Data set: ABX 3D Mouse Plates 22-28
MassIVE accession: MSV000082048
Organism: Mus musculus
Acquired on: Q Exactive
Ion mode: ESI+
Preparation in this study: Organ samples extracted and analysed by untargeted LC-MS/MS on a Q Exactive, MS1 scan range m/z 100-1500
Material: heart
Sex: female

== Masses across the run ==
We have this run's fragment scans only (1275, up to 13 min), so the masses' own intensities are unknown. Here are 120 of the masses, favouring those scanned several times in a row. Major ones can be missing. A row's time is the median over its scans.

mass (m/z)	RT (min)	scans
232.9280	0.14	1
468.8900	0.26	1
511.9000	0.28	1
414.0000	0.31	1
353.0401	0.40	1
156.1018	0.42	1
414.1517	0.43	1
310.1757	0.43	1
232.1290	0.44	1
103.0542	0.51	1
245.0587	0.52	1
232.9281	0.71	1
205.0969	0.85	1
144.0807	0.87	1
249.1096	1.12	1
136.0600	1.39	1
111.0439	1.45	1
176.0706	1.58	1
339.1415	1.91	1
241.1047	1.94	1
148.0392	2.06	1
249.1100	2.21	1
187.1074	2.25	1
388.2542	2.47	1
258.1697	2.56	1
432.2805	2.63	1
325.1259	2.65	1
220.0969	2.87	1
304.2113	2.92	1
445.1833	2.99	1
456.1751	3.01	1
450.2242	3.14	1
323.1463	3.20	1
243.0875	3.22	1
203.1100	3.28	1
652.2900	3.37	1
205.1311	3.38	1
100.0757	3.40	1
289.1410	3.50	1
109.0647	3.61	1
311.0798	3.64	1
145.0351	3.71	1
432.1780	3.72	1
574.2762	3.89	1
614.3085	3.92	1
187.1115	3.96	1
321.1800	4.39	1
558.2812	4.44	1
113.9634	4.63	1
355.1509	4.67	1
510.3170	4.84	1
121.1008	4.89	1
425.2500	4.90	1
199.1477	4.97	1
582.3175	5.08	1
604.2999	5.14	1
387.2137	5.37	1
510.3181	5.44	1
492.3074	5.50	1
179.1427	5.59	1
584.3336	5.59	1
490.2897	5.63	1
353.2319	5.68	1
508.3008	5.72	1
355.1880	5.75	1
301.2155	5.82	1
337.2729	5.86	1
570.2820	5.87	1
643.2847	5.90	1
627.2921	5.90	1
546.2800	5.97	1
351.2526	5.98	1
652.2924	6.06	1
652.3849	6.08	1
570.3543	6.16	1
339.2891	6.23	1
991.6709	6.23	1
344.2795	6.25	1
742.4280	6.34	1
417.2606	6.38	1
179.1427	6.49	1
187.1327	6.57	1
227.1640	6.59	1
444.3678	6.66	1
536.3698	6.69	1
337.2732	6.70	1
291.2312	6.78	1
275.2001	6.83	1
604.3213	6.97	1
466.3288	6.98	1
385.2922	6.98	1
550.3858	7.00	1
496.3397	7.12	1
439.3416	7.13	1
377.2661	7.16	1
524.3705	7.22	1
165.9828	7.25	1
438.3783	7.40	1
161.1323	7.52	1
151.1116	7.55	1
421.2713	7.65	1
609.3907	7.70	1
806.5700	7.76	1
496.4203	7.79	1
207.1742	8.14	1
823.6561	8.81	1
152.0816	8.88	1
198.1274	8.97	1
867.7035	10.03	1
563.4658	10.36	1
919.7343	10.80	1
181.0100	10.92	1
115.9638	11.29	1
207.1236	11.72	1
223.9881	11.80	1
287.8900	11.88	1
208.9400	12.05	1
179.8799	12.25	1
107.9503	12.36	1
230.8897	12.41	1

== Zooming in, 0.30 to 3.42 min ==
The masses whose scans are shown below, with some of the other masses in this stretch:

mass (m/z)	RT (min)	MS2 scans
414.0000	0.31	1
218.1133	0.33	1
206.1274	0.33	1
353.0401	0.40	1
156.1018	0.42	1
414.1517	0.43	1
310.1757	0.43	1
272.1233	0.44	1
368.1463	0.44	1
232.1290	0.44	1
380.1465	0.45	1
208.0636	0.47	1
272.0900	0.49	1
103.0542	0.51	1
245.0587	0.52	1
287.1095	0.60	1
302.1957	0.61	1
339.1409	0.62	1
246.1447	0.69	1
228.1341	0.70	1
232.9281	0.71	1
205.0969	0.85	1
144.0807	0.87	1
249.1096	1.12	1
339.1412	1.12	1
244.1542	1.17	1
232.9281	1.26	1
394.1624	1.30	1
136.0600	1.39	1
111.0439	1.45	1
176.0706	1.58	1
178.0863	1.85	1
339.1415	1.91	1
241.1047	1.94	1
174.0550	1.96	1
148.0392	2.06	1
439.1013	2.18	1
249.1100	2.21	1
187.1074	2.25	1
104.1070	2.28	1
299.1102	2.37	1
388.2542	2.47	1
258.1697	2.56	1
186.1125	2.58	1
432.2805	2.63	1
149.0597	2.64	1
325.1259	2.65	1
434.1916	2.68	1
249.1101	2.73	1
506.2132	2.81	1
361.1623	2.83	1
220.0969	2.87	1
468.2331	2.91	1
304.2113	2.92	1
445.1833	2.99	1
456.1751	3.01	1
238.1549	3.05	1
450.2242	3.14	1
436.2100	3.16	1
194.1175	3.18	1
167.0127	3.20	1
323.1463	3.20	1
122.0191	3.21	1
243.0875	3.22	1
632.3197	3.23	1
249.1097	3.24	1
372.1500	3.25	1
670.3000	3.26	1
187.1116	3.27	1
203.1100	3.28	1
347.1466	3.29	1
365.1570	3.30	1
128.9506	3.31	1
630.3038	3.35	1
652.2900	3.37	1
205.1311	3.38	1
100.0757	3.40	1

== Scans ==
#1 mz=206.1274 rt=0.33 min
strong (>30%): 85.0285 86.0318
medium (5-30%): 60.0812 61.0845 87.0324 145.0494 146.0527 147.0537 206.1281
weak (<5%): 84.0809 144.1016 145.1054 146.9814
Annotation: Low-mass fragments fit 60.0812 C3H10N+.

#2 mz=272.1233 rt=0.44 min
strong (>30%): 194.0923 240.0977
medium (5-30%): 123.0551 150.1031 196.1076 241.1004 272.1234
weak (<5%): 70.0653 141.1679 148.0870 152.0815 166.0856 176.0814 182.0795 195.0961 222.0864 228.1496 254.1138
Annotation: Tentative composition C11H18N3O5+. Confidence 0.59.
Annotated peaks: 123.0551 = C6H7N2O+; 150.1031 = C8H12N3+; 194.0923 = C9H12N3O2+ loss of C2H6O3; 196.1076 = C9H14N3O2+ loss of C2H4O3; 240.0977 = C10H14N3O4+ loss of CH4O; 272.1234 = C11H18N3O5+ precursor
Candidates for C11H17N3O5 [M+H]+, with the chance of each: COC(C)C(NC(Cc1cnc[nH]1)C(=O)O)C(=O)O (in silico): 14%; other: 86%

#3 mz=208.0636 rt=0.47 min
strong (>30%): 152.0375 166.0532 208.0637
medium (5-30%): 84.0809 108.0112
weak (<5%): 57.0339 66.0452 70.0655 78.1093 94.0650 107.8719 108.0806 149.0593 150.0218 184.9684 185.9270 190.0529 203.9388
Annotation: Tentative composition C7H14NO4S+. This ion alone may not settle the call. Confidence 0.69.
Annotated peaks: 84.0809 = C5H10N+; 108.0112 = C2H6NO2S+; 152.0375 = C4H10NO3S+ loss of C3H4O; 166.0532 = C5H12NO3S+ loss of C2H2O; 208.0637 = C7H14NO4S+ precursor

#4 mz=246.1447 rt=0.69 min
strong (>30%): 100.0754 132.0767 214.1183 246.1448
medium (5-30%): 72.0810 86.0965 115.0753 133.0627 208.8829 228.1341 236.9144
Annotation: C10H20N3O4+; most likely C10H19N3O4 as [M+H]+. No structure assigned. Confidence 0.86.
Annotated peaks: 72.0810 = C4H10N+; 86.0965 = C5H12N+; 100.0754 = C5H10NO+; 115.0753 = C6H11O2+; 132.0767 = C4H10N3O2+; 214.1183 = C9H16N3O3+ loss of CH4O; 228.1341 = C10H18N3O3+ loss of H2O; 246.1448 = C10H20N3O4+ precursor

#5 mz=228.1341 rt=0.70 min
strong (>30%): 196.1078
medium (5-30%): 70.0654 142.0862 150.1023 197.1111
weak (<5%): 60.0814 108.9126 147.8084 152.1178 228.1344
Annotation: Composition C10H18N3O3+; not identified further. This ion alone may not settle the call. Confidence 0.92.
Annotated peaks: 70.0654 = C4H8N+; 142.0862 = C7H12NO2+ loss of C3H6N2O; 150.1023 = C8H12N3+ loss of C2H6O3; 196.1078 = C9H14N3O2+ loss of CH4O; 228.1344 = C10H18N3O3+ precursor

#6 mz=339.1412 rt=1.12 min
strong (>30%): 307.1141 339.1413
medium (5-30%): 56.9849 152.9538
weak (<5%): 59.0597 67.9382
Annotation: Ranked ion formulas (unconfirmed): C15H24NaO7+ 0.08.

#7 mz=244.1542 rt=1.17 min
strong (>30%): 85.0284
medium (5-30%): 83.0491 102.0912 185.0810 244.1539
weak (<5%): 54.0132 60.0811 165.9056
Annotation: CAR 5:1, C12H21NO4, [M+H]+; acylcarnitine by its class-specific fragments.
Annotated peaks: 83.0491 = C5H7O+; 85.0284 = C4H5O2+; 102.0912 = C5H12NO+; 185.0810 = C9H13O4+ loss of C3H9N; 244.1539 = C12H22NO4+ precursor

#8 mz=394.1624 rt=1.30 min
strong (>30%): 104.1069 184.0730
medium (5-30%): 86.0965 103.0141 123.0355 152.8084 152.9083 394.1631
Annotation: Best formula C16H20FN7O4 as [M+H]+; not identified further.
Annotated peaks: 86.0965 = C5H12N+; 103.0141 = C2H3N2O3+; 104.1069 = C5H14NO+; 123.0355 = C6H4FN2+; 394.1631 = C16H21FN7O4+ precursor

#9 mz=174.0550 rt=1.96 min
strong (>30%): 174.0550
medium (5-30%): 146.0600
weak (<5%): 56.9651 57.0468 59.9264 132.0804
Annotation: C10H8NO2+; most likely C10H7NO2 as [M+H]+. No structure assigned. Confidence 0.96.
Annotated peaks: 146.0600 = C9H8NO+ loss of CO; 174.0550 = C10H8NO2+ precursor
Candidates for C10H7NO2 [M+H]+, with the chance of each: N-Phenylmaleimide, O=C1C=CC(=O)N1c1ccccc1: 25%; 2-quinolinecarboxylic acid, O=C(O)c1ccc2ccccc2n1: 3%; other: 72%

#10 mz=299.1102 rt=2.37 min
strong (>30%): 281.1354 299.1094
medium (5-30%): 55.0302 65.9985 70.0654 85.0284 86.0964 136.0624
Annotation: Low-mass fragments fit 86.0964 C5H12N+, 85.0284 C4H5O2+, 70.0654 C4H8N+. Commonly read as 86.0964 (leucine or isoleucine immonium), 70.0654 (proline immonium), though other structures fit.

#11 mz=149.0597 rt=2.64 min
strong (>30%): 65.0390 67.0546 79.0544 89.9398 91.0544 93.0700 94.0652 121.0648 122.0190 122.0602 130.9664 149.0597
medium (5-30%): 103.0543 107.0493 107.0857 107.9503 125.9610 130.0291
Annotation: Composition C9H9O2+; not identified further. May be an in-source fragment. Confidence 0.98.
Annotated peaks: 65.0390 = C5H5+ loss of C4H4O2; 67.0546 = C5H7+ loss of C4H2O2; 79.0544 = C6H7+ loss of C3H2O2; 91.0544 = C7H7+ loss of C2H2O2; 93.0700 = C7H9+ loss of C2O2; 103.0543 = C8H7+ loss of CH2O2; 107.0493 = C7H7O+ loss of C2H2O; 121.0648 = C8H9O+ loss of CO; 149.0597 = C9H9O2+ precursor

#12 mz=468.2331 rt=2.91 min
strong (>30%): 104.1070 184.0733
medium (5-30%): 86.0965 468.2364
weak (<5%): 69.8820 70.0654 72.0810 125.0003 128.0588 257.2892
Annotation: Tentatively the lipid LPC 12:2;O2 (C20H38NO9P, [M+H]+). Confidence 0.56.
Annotated peaks: 86.0965 = C5H12N+; 104.1070 = C5H14NO+; 184.0733 = C5H15NO4P+; 468.2364 = C20H39NO9P+ precursor

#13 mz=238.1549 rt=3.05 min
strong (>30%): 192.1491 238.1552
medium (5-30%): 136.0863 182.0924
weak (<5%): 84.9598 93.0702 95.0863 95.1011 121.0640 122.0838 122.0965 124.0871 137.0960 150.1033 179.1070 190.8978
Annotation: C12H20N3O2+; most likely C12H19N3O2 as [M+H]+. No structure assigned. Confidence 0.85.
Annotated peaks: 121.0640 = C8H9O+; 122.0965 = C8H12N+; 124.0871 = C6H10N3+; 136.0863 = C7H10N3+; 137.0960 = C9H13O+; 150.1033 = C8H12N3+ loss of C4H8O2; 179.1070 = C11H15O2+ loss of CH5N3; 182.0924 = C8H12N3O2+ loss of C4H8; 192.1491 = C11H18N3+ loss of CH2O2; 238.1552 = C12H20N3O2+ precursor
Candidates for C12H19N3O2 [M+H]+, with the chance of each: Cc1cc(C)nc(N(CC(=O)O)CC(C)C)n1: 18%; Cc1ncc(N(CC(=O)O)CC(C)C)nc1C: 3%; other: 79%

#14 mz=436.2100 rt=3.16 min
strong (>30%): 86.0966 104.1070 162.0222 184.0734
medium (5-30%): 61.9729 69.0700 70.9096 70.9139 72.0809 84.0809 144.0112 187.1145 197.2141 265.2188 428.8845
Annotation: Low-mass fragments fit 104.1070 C5H14NO+, 86.0966 C5H12N+, 84.0809 C5H10N+, 72.0809 C4H10N+, 69.0700 C5H9+. Commonly read as 104.1070 (choline), though other structures fit. Ranked ion formulas (unconfirmed): C18H34N3O7S+ 0.19.

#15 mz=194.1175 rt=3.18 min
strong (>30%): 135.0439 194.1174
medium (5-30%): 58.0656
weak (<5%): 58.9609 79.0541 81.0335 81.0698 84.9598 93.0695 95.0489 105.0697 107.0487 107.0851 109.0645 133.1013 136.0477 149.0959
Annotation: [M]+ of C11H16NO2; best candidate, uncertain: (4-carboxyphenyl)methyl-trimethylazanium, C[N+](C)(C)Cc1ccc(C(=O)O)cc1. Confidence 0.57.
Annotated peaks: 58.0656 = C3H8N+; 107.0487 = C7H7O+ loss of C4H9NO; 135.0439 = C8H7O2+ loss of C3H9N; 194.1174 = C11H16NO2+ precursor
Candidates for C11H16NO2 [M]+, with the chance of each: (4-carboxyphenyl)methyl-trimethylazanium, C[N+](C)(C)Cc1ccc(C(=O)O)cc1: 57%; (3-carboxyphenyl)methyl-trimethylazanium, C[N+](C)(C)Cc1cccc(C(=O)O)c1: 6%; other: 37%

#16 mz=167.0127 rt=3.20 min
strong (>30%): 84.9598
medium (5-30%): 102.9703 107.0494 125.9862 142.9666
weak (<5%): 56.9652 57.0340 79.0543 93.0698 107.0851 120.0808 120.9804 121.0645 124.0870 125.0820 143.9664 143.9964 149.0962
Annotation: Probably not a sample metabolite as such: calcium adduct ion, CaC5H7N2O2+. Confidence 0.86.

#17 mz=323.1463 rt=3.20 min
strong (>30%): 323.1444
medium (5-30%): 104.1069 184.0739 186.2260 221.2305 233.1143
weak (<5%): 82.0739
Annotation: Composition C15H24NaO6+; not identified further. This ion alone may not settle the call.

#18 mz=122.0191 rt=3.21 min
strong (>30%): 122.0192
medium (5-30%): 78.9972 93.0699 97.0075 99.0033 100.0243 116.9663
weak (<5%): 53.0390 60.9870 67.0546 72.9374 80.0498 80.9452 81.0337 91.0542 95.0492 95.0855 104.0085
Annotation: Probably not a sample metabolite as such: magnesium adduct ion, MgC3H7O2Na+. A better scan would help confirm this. Confidence 0.71.

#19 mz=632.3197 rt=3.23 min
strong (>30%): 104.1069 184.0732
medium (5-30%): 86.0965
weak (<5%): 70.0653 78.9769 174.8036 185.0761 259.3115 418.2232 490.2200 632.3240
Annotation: Low-mass fragments fit 104.1069 C5H14NO+, 86.0965 C5H12N+. Commonly read as 104.1069 (choline), though other structures fit.

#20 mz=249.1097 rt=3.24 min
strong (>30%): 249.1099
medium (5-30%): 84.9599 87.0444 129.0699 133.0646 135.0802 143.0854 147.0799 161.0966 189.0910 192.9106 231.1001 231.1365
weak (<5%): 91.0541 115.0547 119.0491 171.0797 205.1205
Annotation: Tentative composition C12H18NaO4+. Confidence 0.61.
Annotated peaks: 87.0444 = C4H7O2+; 91.0541 = C7H7+; 115.0547 = C9H7+; 119.0491 = C8H7O+; 129.0699 = C10H9+; 133.0646 = C9H9O+; 135.0802 = C9H11O+; 143.0854 = C11H11+; 147.0799 = C10H11O+; 161.0966 = C11H13O+; 171.0797 = C12H11O+; 189.0910 = C12H13O2+; 205.1205 = C11H18NaO2+ loss of CO2; 249.1099 = C12H18NaO4+ precursor
Candidates for C12H18O4 [M+Na]+, with the chance of each: 12-hydroxyjasmonic acid, O=C(O)CC1CCC(=O)C1CC=CCCO: 18%; 4'-hydroxyjasmonic acid, CC(O)C=CCC1C(=O)CCC1CC(=O)O: 4%; other: 78%

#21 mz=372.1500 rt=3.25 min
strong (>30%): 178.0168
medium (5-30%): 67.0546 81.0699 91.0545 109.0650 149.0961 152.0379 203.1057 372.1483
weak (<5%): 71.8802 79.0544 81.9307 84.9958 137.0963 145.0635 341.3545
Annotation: Low-mass fragments fit 149.0961 C10H13O+, 109.0650 C7H9O+, 91.0545 C7H7+, 81.0699 C6H9+, 67.0546 C5H7+.

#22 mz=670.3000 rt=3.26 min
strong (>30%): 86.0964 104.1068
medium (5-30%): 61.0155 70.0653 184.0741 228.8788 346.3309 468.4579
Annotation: Low-mass fragments fit 104.1068 C5H14NO+, 86.0964 C5H12N+, 70.0653 C4H8N+. Commonly read as 104.1068 (choline), though other structures fit. Ranked ion formulas (unconfirmed): C39H44NO9+ 0.42.

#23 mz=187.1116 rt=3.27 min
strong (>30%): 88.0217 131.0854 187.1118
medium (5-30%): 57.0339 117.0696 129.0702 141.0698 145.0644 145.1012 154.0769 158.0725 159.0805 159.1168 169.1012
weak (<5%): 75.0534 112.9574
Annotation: Composition C13H15O+; not identified further. Confidence 0.99.
Annotated peaks: 57.0339 = C3H5O+; 117.0696 = C9H9+ loss of C4H6O; 129.0702 = C10H9+ loss of C3H6O; 131.0854 = C10H11+ loss of C3H4O; 141.0698 = C11H9+ loss of C2H6O; 145.0644 = C10H9O+ loss of C3H6; 145.1012 = C11H13+ loss of C2H2O; 154.0769 = C12H10+•; 158.0725 = C11H10O+•; 159.0805 = C11H11O+ loss of C2H4; 159.1168 = C12H15+ loss of CO; 169.1012 = C13H13+ loss of H2O; 187.1118 = C13H15O+ precursor

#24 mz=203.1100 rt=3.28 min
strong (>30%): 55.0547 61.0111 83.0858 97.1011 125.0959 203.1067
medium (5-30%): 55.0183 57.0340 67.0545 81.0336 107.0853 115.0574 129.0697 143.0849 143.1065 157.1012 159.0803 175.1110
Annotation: Composition C10H19O2S+; not identified further. Confidence 0.98.
Annotated peaks: 55.0183 = C3H3O+; 55.0547 = C4H7+; 57.0340 = C3H5O+; 61.0111 = C2H5S+; 67.0545 = C5H7+; 81.0336 = C5H5O+; 83.0858 = C6H11+; 97.1011 = C7H13+; 107.0853 = C8H11+; 115.0574 = C6H11S+ loss of C4H8O2; 125.0959 = C8H13O+ loss of C2H6OS; 143.1065 = C8H15O2+ loss of C2H4S

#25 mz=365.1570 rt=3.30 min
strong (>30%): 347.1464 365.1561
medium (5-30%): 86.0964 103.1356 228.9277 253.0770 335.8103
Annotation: Mass differences fit H2O to 347.1464. Low-mass fragments fit 86.0964 C5H12N+. Commonly read as 86.0964 (leucine or isoleucine immonium), though other structures fit.

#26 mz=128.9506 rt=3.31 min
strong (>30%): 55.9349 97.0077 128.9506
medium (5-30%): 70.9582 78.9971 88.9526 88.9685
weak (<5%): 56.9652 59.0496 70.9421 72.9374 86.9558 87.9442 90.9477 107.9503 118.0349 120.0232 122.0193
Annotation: Reads as inorganic or metal-containing ion. Confidence 0.80.

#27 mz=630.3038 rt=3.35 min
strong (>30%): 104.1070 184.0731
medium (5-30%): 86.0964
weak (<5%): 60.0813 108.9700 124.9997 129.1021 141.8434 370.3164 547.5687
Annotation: Low-mass fragments fit 104.1070 C5H14NO+, 86.0964 C5H12N+. Commonly read as 104.1070 (choline), though other structures fit.

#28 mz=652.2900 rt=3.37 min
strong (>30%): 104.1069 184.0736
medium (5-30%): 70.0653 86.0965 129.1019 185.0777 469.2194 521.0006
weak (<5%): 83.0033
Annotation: Low-mass fragments fit 129.1019 C6H13N2O+, 104.1069 C5H14NO+, 86.0965 C5H12N+, 70.0653 C4H8N+. Commonly read as 104.1069 (choline), though other structures fit.

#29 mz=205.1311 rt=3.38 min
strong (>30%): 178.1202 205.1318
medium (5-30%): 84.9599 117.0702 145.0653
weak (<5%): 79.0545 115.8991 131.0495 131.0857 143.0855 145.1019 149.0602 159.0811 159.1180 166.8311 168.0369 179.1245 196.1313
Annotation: Tentative composition C10H18N2NaO+. Confidence 0.73.
Annotated peaks: 117.0702 = C9H9+; 131.0857 = C10H11+; 178.1202 = C9H17NNaO+ loss of HCN; 205.1318 = C10H18N2NaO+ precursor

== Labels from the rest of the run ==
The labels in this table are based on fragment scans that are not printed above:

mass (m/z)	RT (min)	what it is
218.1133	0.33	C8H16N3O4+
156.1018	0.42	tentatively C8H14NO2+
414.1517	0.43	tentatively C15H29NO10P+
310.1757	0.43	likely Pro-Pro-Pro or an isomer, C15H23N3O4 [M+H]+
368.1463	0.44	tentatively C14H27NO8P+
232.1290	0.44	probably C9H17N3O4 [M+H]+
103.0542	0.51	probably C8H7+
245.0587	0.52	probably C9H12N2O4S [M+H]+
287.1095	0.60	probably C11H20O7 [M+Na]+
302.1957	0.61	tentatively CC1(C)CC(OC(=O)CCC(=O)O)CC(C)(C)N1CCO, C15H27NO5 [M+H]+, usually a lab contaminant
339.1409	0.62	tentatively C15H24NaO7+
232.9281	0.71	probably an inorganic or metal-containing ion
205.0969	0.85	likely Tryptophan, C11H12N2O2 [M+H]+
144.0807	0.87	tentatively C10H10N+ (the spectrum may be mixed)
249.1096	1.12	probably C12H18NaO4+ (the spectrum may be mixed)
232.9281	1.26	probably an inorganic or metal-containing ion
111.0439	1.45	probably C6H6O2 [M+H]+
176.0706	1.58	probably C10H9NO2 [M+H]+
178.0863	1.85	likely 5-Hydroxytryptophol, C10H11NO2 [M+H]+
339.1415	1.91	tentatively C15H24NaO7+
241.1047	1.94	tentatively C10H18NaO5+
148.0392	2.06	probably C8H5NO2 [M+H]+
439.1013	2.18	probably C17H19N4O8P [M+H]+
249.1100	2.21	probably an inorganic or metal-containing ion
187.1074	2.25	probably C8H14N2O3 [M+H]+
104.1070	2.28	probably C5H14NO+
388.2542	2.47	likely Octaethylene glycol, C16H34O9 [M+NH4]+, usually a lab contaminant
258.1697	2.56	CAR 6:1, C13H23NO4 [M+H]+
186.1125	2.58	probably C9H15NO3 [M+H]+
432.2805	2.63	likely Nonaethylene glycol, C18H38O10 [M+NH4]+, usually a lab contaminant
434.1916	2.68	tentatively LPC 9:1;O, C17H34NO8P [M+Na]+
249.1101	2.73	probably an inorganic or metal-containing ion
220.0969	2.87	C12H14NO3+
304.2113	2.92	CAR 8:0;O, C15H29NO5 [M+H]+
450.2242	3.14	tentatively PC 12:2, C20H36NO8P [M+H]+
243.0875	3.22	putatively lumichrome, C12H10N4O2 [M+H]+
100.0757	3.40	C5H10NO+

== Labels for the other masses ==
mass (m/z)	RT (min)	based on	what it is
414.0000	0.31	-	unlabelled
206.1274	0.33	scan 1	unlabelled
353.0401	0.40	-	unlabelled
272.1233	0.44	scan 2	tentatively C11H18N3O5+
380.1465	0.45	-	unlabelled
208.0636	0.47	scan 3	tentatively C7H14NO4S+
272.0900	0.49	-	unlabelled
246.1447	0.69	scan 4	probably C10H19N3O4 [M+H]+
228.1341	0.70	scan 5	probably C10H18N3O3+
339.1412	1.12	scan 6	unlabelled
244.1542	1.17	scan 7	CAR 5:1, C12H21NO4 [M+H]+
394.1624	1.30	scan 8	probably C16H20FN7O4 [M+H]+
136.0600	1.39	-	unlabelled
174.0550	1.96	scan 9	probably C10H7NO2 [M+H]+
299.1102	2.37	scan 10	unlabelled
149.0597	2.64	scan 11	C9H9O2+
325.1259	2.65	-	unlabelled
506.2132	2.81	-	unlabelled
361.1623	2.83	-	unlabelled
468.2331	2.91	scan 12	tentatively LPC 12:2;O2, C20H38NO9P [M+H]+
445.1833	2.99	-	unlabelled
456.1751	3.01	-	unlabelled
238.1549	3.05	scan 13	probably C12H19N3O2 [M+H]+
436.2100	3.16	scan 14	unlabelled
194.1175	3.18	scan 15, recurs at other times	tentatively (4-carboxyphenyl)methyl-trimethylazanium, C11H16NO2 [M]+, usually a lab contaminant (perhaps background, or a peak's tail)
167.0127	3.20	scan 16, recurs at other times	probably a calcium adduct ion (perhaps background, or a peak's tail)
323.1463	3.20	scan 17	probably C15H24NaO6+
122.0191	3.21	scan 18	probably a magnesium adduct ion
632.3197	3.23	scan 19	unlabelled
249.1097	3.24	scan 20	tentatively C12H18NaO4+
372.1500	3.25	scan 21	unlabelled
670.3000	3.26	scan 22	unlabelled
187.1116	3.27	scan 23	C13H15O+
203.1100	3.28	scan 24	C10H19O2S+
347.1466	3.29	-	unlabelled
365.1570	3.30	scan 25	unlabelled
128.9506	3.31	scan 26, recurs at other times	probably an inorganic or metal-containing ion (perhaps background, or a peak's tail)
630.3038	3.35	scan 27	unlabelled
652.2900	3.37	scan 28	unlabelled
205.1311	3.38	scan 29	tentatively C10H18N2NaO+